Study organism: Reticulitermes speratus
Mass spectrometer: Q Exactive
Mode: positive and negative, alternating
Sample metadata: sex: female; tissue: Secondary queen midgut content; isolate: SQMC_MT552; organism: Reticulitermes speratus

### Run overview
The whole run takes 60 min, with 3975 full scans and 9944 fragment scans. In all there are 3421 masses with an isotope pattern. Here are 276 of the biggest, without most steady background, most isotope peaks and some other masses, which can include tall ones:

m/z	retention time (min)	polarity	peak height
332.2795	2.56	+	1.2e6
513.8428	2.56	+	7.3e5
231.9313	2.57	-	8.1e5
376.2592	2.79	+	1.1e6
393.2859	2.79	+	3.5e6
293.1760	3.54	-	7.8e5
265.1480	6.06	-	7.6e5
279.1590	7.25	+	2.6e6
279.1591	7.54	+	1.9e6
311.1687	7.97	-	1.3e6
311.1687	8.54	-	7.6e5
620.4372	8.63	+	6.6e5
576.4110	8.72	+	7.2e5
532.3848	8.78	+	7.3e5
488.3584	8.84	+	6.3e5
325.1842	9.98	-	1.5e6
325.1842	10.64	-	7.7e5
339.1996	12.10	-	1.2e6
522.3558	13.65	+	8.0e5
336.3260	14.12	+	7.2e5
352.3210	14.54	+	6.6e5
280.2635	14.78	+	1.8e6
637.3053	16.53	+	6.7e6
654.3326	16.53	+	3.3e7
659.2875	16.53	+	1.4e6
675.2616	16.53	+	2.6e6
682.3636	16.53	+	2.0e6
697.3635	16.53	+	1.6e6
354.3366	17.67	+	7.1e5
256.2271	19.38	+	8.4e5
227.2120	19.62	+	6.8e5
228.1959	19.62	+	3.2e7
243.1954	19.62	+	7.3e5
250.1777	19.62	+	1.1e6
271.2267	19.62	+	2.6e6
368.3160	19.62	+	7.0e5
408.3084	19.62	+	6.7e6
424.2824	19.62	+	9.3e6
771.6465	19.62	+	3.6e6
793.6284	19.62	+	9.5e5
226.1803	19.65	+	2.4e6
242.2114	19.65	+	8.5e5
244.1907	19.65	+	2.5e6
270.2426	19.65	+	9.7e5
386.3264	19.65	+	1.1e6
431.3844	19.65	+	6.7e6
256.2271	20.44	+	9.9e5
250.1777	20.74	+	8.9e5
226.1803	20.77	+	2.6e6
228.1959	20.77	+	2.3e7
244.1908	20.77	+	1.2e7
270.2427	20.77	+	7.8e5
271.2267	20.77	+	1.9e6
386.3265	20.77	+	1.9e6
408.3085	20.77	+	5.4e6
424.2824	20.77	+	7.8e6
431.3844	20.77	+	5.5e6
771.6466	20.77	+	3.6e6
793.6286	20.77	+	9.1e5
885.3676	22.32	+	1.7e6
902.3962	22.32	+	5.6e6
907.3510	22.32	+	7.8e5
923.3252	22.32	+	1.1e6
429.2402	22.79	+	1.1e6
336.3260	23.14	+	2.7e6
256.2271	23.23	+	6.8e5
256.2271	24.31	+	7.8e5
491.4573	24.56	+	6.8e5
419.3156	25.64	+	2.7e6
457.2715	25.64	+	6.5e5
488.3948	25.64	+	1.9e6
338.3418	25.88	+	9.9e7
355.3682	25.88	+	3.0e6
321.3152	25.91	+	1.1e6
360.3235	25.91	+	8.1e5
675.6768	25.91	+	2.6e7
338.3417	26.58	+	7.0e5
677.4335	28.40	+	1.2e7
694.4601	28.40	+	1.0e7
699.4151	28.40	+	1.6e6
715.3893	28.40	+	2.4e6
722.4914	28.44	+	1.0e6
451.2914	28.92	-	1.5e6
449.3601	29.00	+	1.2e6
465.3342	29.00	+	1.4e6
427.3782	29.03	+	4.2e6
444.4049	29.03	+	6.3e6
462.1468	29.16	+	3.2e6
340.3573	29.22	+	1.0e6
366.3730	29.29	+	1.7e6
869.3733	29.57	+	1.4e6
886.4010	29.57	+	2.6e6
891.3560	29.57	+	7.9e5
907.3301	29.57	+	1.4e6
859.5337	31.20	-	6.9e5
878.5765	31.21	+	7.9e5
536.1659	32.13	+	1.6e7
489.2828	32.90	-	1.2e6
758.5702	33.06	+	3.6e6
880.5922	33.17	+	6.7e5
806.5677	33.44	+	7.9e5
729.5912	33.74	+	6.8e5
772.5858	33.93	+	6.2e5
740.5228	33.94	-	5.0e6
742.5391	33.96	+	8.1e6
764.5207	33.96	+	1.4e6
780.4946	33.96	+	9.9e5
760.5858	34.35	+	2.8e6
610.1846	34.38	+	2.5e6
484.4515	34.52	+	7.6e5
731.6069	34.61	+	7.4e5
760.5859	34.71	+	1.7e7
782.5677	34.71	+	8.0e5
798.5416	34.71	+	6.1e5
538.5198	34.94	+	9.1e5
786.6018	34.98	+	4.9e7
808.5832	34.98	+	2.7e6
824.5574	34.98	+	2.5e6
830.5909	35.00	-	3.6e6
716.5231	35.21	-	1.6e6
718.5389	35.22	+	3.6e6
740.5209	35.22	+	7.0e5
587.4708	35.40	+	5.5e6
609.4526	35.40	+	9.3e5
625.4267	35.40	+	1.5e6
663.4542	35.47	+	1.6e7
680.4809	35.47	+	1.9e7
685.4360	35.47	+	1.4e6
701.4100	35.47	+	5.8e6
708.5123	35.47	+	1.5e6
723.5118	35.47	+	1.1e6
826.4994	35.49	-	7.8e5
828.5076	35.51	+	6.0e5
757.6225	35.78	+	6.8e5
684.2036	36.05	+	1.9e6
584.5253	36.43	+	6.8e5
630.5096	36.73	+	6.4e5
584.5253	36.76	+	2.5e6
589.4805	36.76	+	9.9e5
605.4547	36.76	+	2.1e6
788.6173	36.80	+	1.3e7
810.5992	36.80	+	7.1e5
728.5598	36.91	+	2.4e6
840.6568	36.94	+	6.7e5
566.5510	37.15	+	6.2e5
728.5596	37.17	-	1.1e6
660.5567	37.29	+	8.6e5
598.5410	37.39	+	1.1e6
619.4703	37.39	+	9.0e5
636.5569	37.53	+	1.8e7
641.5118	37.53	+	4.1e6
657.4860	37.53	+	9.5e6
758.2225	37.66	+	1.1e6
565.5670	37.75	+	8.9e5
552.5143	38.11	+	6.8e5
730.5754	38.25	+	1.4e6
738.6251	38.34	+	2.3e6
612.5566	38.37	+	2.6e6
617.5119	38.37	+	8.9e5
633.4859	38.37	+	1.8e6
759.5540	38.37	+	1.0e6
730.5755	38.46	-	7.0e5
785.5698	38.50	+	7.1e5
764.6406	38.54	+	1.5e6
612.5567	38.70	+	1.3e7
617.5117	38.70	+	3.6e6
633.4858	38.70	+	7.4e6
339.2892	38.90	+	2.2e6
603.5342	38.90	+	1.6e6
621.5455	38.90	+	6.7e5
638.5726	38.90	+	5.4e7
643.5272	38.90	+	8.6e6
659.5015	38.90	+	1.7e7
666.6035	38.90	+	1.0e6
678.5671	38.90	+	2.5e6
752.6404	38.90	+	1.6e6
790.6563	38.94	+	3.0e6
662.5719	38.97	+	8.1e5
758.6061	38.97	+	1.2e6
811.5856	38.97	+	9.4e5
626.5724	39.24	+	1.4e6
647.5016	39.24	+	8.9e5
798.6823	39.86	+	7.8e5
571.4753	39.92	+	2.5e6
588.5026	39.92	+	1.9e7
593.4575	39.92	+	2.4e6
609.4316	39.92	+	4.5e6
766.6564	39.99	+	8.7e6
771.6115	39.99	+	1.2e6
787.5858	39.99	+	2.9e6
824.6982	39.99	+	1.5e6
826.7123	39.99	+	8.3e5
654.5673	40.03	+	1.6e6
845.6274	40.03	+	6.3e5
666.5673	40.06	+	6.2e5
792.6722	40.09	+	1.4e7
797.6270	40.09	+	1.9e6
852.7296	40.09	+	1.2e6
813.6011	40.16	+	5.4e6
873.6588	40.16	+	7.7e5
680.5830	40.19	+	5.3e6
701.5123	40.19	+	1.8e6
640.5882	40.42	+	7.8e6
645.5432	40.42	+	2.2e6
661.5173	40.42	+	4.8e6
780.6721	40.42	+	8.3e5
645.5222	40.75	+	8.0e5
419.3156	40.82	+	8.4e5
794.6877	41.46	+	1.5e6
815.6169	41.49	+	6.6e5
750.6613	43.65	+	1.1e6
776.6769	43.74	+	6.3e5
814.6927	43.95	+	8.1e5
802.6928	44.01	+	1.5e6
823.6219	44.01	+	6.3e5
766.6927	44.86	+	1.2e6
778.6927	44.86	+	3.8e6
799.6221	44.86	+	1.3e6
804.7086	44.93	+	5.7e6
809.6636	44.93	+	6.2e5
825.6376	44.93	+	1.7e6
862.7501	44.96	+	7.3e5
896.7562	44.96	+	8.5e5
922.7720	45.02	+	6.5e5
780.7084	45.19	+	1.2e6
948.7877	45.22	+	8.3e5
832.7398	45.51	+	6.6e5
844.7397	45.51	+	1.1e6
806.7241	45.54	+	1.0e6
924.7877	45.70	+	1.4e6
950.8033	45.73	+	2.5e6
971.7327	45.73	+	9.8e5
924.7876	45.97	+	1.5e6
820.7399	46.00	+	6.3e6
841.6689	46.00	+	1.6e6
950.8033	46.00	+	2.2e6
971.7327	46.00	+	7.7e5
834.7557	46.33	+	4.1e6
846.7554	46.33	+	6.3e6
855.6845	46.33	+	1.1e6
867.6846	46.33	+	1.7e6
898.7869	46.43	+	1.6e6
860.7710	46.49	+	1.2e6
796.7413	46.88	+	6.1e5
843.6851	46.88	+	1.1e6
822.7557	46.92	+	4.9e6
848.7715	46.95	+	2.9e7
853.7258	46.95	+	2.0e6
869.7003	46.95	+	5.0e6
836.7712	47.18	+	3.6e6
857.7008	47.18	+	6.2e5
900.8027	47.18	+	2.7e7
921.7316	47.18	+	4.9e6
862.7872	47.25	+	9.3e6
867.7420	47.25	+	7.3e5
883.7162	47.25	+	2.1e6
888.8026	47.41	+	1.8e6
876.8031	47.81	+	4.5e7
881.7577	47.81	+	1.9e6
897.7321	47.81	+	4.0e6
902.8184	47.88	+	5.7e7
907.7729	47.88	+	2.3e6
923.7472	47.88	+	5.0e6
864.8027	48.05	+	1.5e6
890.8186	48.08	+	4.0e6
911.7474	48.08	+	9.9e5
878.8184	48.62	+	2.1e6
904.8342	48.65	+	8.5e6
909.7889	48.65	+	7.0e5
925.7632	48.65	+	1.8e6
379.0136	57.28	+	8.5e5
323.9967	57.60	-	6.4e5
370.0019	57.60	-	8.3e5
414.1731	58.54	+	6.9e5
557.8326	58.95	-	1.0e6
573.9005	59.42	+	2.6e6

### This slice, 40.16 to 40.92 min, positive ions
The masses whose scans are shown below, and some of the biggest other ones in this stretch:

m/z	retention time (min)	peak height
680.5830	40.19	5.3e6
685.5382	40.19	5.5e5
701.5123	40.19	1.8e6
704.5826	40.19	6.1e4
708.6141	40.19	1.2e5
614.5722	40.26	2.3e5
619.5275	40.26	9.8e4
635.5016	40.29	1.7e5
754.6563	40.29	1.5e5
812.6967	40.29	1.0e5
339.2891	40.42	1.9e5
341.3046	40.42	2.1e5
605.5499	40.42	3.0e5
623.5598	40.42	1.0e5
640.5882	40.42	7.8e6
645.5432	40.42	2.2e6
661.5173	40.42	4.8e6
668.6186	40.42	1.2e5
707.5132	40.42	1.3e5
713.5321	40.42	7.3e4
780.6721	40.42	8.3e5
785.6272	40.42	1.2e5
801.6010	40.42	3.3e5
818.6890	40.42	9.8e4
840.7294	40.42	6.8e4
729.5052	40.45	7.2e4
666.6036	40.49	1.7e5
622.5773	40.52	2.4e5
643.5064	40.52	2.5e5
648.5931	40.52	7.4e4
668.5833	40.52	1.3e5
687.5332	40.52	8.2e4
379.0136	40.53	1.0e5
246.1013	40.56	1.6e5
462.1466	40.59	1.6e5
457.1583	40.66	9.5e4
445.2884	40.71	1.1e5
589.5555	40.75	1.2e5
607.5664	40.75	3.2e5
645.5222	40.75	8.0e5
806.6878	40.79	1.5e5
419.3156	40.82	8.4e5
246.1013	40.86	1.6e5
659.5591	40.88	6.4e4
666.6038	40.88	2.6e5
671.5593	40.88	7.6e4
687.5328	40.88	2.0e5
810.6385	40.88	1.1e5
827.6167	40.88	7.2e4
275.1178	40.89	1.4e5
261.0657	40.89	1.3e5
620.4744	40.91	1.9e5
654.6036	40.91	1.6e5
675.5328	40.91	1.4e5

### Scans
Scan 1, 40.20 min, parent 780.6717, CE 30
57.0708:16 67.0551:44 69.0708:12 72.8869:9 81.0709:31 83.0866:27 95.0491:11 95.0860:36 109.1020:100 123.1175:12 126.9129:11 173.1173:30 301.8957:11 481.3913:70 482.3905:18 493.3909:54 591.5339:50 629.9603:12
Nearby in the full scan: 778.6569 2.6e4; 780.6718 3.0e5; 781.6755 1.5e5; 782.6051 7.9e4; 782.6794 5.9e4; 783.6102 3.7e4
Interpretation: Ion formula probably C47H90NO7+.
Peak formulas, by exact mass: 57.0708: C4H9+; 67.0551: C5H7+; 69.0708: C5H9+; 81.0709: C6H9+; 83.0866: C6H11+; 95.0491: C6H7O+; 95.0860: C7H11+; 109.1020: C8H13+; 123.1175: C9H15+; 173.1173: C9H17O3+; 481.3913: C29H53O5+; 493.3909: C30H53O5+

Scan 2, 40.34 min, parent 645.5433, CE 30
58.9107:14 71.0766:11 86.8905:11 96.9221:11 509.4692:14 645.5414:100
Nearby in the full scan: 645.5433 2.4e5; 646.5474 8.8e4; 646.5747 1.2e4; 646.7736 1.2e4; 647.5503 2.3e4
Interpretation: Composition C39H74NaO5+; not identified further. Another ion of the same compound would help confirm this.

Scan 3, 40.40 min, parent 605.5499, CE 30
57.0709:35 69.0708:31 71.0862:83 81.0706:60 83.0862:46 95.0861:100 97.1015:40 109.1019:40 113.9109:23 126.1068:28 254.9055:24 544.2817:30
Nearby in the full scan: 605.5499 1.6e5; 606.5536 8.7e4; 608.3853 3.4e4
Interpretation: Composition C39H73O4+; not identified further. Likely class: Glycerolipids.
Peak formulas, by exact mass: 57.0709: C4H9+; 69.0708: C5H9+; 71.0862: C5H11+; 81.0706: C6H9+; 83.0862: C6H11+; 95.0861: C7H11+; 97.1015: C7H13+; 109.1019: C8H13+

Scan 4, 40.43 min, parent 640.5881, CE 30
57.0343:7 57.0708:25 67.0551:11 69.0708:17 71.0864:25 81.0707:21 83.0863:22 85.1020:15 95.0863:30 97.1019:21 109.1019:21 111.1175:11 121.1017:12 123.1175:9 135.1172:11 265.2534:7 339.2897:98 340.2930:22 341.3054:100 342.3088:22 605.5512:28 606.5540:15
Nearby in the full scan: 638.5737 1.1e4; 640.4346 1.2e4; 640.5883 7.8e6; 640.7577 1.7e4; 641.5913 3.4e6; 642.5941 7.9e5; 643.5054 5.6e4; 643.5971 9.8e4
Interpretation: Comes out with scan 2, and together they fit one molecule, C39H74O5, as [M+Na]+ there and [M+NH4]+ here. Fragments are those of a diacylglycerol. Mass fits DG 18:0_18:1, C39H74O5, as [M+NH4]+.
Peak formulas, by exact mass: 57.0343: C3H5O+; 57.0708: C4H9+; 67.0551: C5H7+; 69.0708: C5H9+; 71.0864: C5H11+; 81.0707: C6H9+; 83.0863: C6H11+; 85.1020: C6H13+; 95.0863: C7H11+; 97.1019: C7H13+; 109.1019: C8H13+; 111.1175: C8H15+; 121.1017: C9H13+; 123.1175: C9H15+; 135.1172: C10H15+; 265.2534: C18H33O+; 339.2897: C21H39O3+; 341.3054: C21H41O3+; 605.5512: C39H73O4+ (H2O + NH3 lost)

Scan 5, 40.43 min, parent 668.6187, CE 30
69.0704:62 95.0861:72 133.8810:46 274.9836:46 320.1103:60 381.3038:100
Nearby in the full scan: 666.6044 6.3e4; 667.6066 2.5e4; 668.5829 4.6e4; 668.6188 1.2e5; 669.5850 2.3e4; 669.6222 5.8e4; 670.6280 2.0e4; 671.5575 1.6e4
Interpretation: Ion formula probably C41H82NO5+. Much of the strong signal is not assigned to this ion.

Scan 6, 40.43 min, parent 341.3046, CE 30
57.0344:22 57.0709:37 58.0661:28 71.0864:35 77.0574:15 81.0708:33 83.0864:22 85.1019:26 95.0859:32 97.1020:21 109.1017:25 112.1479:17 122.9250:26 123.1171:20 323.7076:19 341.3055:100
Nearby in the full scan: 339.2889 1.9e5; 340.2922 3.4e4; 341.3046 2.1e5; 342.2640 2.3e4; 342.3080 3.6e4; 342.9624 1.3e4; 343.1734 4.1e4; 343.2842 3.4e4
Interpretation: Comes out with scan 4, which has this ion among its fragments, so it may be a piece broken off in the ion source. From this scan alone: A weak lead: MG 18:0, C21H42O4, [M+H-H2O]+.
Peak formulas, by exact mass: 57.0344: C3H5O+; 57.0709: C4H9+; 71.0864: C5H11+; 81.0708: C6H9+; 83.0864: C6H11+; 85.1019: C6H13+; 95.0859: C7H11+; 97.1020: C7H13+; 109.1017: C8H13+; 123.1171: C9H15+; 341.3055: precursor

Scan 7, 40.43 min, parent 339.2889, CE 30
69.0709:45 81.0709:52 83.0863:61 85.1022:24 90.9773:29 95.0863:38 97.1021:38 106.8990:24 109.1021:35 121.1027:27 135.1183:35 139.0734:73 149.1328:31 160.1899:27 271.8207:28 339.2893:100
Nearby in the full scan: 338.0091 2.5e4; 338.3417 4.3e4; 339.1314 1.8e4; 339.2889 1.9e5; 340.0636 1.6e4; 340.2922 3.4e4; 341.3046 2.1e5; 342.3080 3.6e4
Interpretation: Elutes with scan 4, whose fragments include this mass, so it may be a piece formed before the scan. Without that clue: Composition C21H39O3+; not identified further. May be an in-source fragment.
Peak formulas, by exact mass: 69.0709: C5H9+; 81.0709: C6H9+; 83.0863: C6H11+; 85.1022: C6H13+; 95.0863: C7H11+; 97.1021: C7H13+; 109.1021: C8H13+; 149.1328: C11H17+ (C10H22O3 lost); 339.2893: precursor

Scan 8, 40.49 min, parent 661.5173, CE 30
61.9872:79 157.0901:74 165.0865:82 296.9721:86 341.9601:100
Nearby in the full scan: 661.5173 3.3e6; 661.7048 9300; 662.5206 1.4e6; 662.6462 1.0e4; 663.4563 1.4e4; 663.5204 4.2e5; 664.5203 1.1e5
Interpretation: Appears at about the same time as scan 4, and together they fit one molecule, C39H74O5, as [M+NH4]+ there and [M+K]+ here. So this ion is probably C39H74KO5+.

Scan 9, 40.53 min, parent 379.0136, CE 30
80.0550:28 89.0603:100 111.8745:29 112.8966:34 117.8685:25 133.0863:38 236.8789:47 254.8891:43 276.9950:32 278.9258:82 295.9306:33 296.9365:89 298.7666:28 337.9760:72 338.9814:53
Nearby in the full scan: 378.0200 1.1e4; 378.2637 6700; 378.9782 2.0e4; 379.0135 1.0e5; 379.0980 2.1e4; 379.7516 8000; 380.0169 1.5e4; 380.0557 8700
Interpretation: Likely inorganic or metal-containing ion.

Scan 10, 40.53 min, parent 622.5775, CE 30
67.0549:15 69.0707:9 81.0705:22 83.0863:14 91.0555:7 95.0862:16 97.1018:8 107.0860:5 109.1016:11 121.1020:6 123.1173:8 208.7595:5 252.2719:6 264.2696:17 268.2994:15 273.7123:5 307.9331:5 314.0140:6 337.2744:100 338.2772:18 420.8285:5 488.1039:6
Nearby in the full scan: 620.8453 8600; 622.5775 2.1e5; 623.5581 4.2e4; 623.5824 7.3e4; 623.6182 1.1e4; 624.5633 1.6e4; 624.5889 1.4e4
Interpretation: Ion formula probably C39H76NO4+. Another ion of the same compound would help confirm this.
Peak formulas, by exact mass: 67.0549: C5H7+; 69.0707: C5H9+; 81.0705: C6H9+; 83.0863: C6H11+; 95.0862: C7H11+; 97.1018: C7H13+; 107.0860: C8H11+; 109.1016: C8H13+; 121.1020: C9H13+; 123.1173: C9H15+; 264.2696: C18H34N+; 337.2744: C21H37O3+

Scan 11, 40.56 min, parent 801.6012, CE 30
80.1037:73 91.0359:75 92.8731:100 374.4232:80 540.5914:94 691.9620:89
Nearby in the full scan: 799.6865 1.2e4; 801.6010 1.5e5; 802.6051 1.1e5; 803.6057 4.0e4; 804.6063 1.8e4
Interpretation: This mass peaks at the same time as that of scan 1, and together they fit one molecule, C47H86O7, as [M+NH4]+ there and [M+K]+ here. So this ion is probably C47H86KO7+.

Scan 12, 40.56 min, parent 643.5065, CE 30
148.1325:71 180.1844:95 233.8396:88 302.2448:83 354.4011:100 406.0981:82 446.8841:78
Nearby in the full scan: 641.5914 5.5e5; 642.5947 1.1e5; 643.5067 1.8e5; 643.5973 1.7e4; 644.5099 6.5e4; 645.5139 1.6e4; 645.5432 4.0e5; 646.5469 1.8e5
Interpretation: Ion formula probably C39H72KO4+. Another ion of the same compound would help confirm this. Much of the strong signal is not assigned to this ion.

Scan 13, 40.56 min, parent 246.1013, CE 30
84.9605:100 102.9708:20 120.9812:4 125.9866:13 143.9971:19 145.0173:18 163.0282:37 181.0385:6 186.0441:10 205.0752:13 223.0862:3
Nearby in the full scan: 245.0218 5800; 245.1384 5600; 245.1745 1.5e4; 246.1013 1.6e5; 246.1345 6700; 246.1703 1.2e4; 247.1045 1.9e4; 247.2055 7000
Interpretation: Probably not a sample metabolite as such: calcium adduct ion, CaC9H20NO4+.

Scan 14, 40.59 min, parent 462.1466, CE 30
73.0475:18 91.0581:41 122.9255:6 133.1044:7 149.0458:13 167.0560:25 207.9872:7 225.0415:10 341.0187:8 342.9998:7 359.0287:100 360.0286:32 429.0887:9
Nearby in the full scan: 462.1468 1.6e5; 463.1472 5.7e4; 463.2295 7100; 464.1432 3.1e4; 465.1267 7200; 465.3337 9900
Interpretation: Likely siloxane background ion.

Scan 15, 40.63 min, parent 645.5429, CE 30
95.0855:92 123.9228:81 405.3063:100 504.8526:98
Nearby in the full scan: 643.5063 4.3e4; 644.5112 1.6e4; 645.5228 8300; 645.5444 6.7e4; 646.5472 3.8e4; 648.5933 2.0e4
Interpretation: This mass peaks at the same time as that of scan 4, and the two masses fit one molecule, C39H74O5, as [M+NH4]+ there and [M+Na]+ here. That would make the ion C39H74NaO5+.

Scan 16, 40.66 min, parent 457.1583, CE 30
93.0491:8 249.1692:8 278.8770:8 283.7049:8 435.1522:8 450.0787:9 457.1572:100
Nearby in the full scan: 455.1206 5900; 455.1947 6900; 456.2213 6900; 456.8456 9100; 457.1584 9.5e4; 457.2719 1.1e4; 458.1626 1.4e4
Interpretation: Ion formula probably C21H26N2NaO8+. Another ion of the same compound would help confirm this.

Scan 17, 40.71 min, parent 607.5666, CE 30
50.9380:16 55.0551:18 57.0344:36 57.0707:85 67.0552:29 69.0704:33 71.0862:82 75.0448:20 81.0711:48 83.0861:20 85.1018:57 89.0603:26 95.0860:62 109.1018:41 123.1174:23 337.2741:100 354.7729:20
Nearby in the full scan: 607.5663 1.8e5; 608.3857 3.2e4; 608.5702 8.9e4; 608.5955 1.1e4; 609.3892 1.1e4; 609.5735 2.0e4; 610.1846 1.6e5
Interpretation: Ion C39H75O4+, likely [M+H-H2O]+ of C39H76O5; structure open. Likely class: Glycerolipids.
Peak formulas, by exact mass: 55.0551: C4H7+; 57.0344: C3H5O+; 57.0707: C4H9+; 67.0552: C5H7+; 69.0704: C5H9+; 71.0862: C5H11+; 75.0448: C3H7O2+; 81.0711: C6H9+; 83.0861: C6H11+; 85.1018: C6H13+; 95.0860: C7H11+; 109.1018: C8H13+; 123.1174: C9H15+; 337.2741: C21H37O3+

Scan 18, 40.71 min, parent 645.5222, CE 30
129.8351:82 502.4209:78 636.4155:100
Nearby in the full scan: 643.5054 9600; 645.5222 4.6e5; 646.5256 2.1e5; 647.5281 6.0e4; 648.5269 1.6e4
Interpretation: Composition C39H74KO4+; not identified further. Another ion of the same compound would help confirm this. Much of the strong signal is not assigned to this ion.

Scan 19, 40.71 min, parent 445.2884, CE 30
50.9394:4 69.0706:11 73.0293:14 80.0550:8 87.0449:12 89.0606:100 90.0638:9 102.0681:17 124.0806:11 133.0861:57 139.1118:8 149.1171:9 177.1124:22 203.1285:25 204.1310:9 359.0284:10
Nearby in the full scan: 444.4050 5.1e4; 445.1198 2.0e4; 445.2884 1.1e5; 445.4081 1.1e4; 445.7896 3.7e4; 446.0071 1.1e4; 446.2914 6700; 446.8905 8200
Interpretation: Not annotated.

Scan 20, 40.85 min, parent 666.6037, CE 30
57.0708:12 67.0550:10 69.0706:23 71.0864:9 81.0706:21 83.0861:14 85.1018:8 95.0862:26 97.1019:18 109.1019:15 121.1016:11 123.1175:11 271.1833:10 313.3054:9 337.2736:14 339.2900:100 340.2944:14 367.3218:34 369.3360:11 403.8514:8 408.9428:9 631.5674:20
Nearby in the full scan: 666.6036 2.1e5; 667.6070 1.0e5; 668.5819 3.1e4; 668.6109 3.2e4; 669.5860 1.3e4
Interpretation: Lipid: DG 18:1_20:1 (C41H76O5, [M+NH4]+).
Peak formulas, by exact mass: 57.0708: C4H9+; 67.0550: C5H7+; 69.0706: C5H9+; 71.0864: C5H11+; 81.0706: C6H9+; 83.0861: C6H11+; 85.1018: C6H13+; 95.0862: C7H11+; 97.1019: C7H13+; 109.1019: C8H13+; 121.1016: C9H13+; 123.1175: C9H15+; 339.2900: C21H39O3+; 367.3218: C23H43O3+; 631.5674: C41H75O4+ (H2O + NH3 lost)

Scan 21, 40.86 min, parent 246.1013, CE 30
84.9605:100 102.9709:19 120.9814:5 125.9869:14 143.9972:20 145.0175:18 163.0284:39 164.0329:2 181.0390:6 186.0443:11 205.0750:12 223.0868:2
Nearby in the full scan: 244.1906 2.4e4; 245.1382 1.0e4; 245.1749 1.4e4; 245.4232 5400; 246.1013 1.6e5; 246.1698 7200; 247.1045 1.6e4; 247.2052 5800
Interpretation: Probably not a sample metabolite as such: calcium adduct ion, CaC9H20NO4+.

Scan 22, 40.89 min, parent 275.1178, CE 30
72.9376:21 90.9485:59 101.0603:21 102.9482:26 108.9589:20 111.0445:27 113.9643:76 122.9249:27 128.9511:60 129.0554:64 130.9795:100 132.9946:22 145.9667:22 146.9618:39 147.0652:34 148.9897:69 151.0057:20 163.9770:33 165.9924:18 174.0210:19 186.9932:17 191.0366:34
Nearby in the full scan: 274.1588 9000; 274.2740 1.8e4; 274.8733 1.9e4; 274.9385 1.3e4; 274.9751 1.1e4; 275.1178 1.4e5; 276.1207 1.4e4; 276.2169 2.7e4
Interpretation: Probably not a sample metabolite as such: iron adduct ion, FeC11H25NO3+.

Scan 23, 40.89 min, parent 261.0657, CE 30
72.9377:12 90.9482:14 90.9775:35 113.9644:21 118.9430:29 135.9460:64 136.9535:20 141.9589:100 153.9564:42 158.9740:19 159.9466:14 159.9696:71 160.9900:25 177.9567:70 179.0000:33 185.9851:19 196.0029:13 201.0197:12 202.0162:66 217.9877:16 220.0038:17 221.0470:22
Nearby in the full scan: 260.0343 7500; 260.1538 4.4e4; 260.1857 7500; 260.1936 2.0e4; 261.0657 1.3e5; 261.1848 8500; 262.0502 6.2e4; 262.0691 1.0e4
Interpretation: Probably not a sample metabolite as such: iron adduct ion, FeC9H19NO4+.

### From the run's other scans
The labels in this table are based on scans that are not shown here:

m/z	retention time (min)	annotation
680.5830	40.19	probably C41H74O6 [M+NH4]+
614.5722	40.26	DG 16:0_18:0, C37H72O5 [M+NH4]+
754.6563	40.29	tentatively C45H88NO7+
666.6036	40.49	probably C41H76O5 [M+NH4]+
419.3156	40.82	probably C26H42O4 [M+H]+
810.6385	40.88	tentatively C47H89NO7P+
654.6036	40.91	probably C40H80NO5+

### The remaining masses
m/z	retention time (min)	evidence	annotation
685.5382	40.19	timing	probably [M+Na]+ of the molecule that gives 680.5830 (C41H74O6)
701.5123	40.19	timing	probably [M+K]+ of the molecule that gives 680.5830 (C41H74O6)
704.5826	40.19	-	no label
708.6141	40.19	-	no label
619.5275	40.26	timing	probably [M+Na]+ of the molecule that gives 614.5722 (DG 16:0_18:0)
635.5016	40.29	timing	probably [M+K]+ of the molecule that gives 614.5722 (DG 16:0_18:0)
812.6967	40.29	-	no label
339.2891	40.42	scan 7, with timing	C21H39O3+, probably an in-source fragment of the molecule that gives 640.5882 (DG 18:0_18:1)
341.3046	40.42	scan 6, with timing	tentatively MG 18:0, C21H42O4 [M+H-H2O]+, though it may just be an in-source fragment of the molecule that gives 640.5882 (DG 18:0_18:1)
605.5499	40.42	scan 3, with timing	probably [M+H-H2O]+ of the molecule that gives 640.5882 (DG 18:0_18:1)
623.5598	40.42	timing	probably [M+H]+ of the molecule that gives 640.5882 (DG 18:0_18:1)
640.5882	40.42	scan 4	DG 18:0_18:1, C39H74O5 [M+NH4]+
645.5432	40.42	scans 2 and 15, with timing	probably [M+Na]+ of the molecule that gives 640.5882 (DG 18:0_18:1)
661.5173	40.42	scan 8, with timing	probably [M+K]+ of the molecule that gives 640.5882 (DG 18:0_18:1)
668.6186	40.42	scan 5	tentatively C41H82NO5+ (the spectrum may be mixed)
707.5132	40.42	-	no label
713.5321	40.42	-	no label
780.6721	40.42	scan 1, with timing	probably [M+NH4]+ of the molecule that gives 801.6010 (C47H86O7)
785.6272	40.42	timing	probably [M+Na]+ of the molecule that gives 801.6010 (C47H86O7)
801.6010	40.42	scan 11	probably C47H86KO7+ (the spectrum may be mixed), which with 785.6272 and 780.6721 fits [M+K]+ of C47H86O7
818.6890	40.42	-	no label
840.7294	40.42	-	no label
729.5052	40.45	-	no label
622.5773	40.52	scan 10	tentatively C39H76NO4+
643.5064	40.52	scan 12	tentatively C39H72KO4+ (the spectrum may be mixed)
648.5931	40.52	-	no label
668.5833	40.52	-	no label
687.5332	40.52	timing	probably [M+K]+ of the molecule that gives 666.6036 (C41H76O5)
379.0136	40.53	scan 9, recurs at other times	probably an inorganic or metal-containing ion (perhaps background, or a peak's tail)
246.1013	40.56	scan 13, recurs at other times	probably a calcium adduct ion (perhaps background, or a peak's tail)
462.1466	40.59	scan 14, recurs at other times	probably a siloxane background ion (perhaps background, or a peak's tail)
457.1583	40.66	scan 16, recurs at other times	tentatively C21H26N2NaO8+ (perhaps background, or a peak's tail)
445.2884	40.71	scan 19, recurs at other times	no label (perhaps background, or a peak's tail)
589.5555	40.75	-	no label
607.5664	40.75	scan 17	probably C39H76O5 [M+H-H2O]+
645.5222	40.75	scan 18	probably C39H74KO4+ (the spectrum may be mixed)
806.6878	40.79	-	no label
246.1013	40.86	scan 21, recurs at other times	probably a calcium adduct ion (perhaps background, or a peak's tail)
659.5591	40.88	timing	probably [M+Na]+ of the molecule that gives 654.6036 (C40H76O5)
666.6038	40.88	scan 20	DG 18:1_20:1, C41H76O5 [M+NH4]+
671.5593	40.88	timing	probably [M+Na]+ of the molecule that gives 666.6038 (DG 18:1_20:1)
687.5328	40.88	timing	probably [M+K]+ of the molecule that gives 666.6038 (DG 18:1_20:1)
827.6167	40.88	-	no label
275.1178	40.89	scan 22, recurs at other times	probably an iron adduct ion (perhaps background, or a peak's tail)
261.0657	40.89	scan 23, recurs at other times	probably an iron adduct ion (perhaps background, or a peak's tail)
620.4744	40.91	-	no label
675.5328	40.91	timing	probably [M+K]+ of the molecule that gives 654.6036 (C40H76O5)

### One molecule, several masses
- At 40.19 min, 3 masses probably come from one molecule, C41H74O6: 680.5830 [M+NH4]+, 685.5382 [M+Na]+ and 701.5123 [M+K]+.
- At 40.26 min, 3 masses probably come from one molecule, DG 16:0_18:0 (C37H72O5): 614.5722 [M+NH4]+, 619.5275 [M+Na]+ and 635.5016 [M+K]+.
- At 40.42 min, 6 masses probably come from one molecule, DG 18:0_18:1 (C39H74O5): 640.5882 [M+NH4]+, 623.5598 [M+H]+, 645.5432 [M+Na]+, 661.5173 [M+K]+, 605.5499 [M+H-H2O]+ and 339.2891 fragment.
- At 40.42 min, 3 masses probably come from one molecule, C47H86O7: 801.6010 [M+K]+, 785.6272 [M+Na]+ and 780.6721 [M+NH4]+.
- At 40.49 min, 2 masses probably come from one molecule, C41H76O5: 666.6036 [M+NH4]+ and 687.5332 [M+K]+.
- At 40.88 min, 3 masses probably come from one molecule, DG 18:1_20:1 (C41H76O5): 666.6038 [M+NH4]+, 671.5593 [M+Na]+ and 687.5328 [M+K]+.
- At 40.91 min, 3 masses probably come from one molecule, C40H76O5: 654.6036 [M+NH4]+, 659.5591 [M+Na]+ and 675.5328 [M+K]+.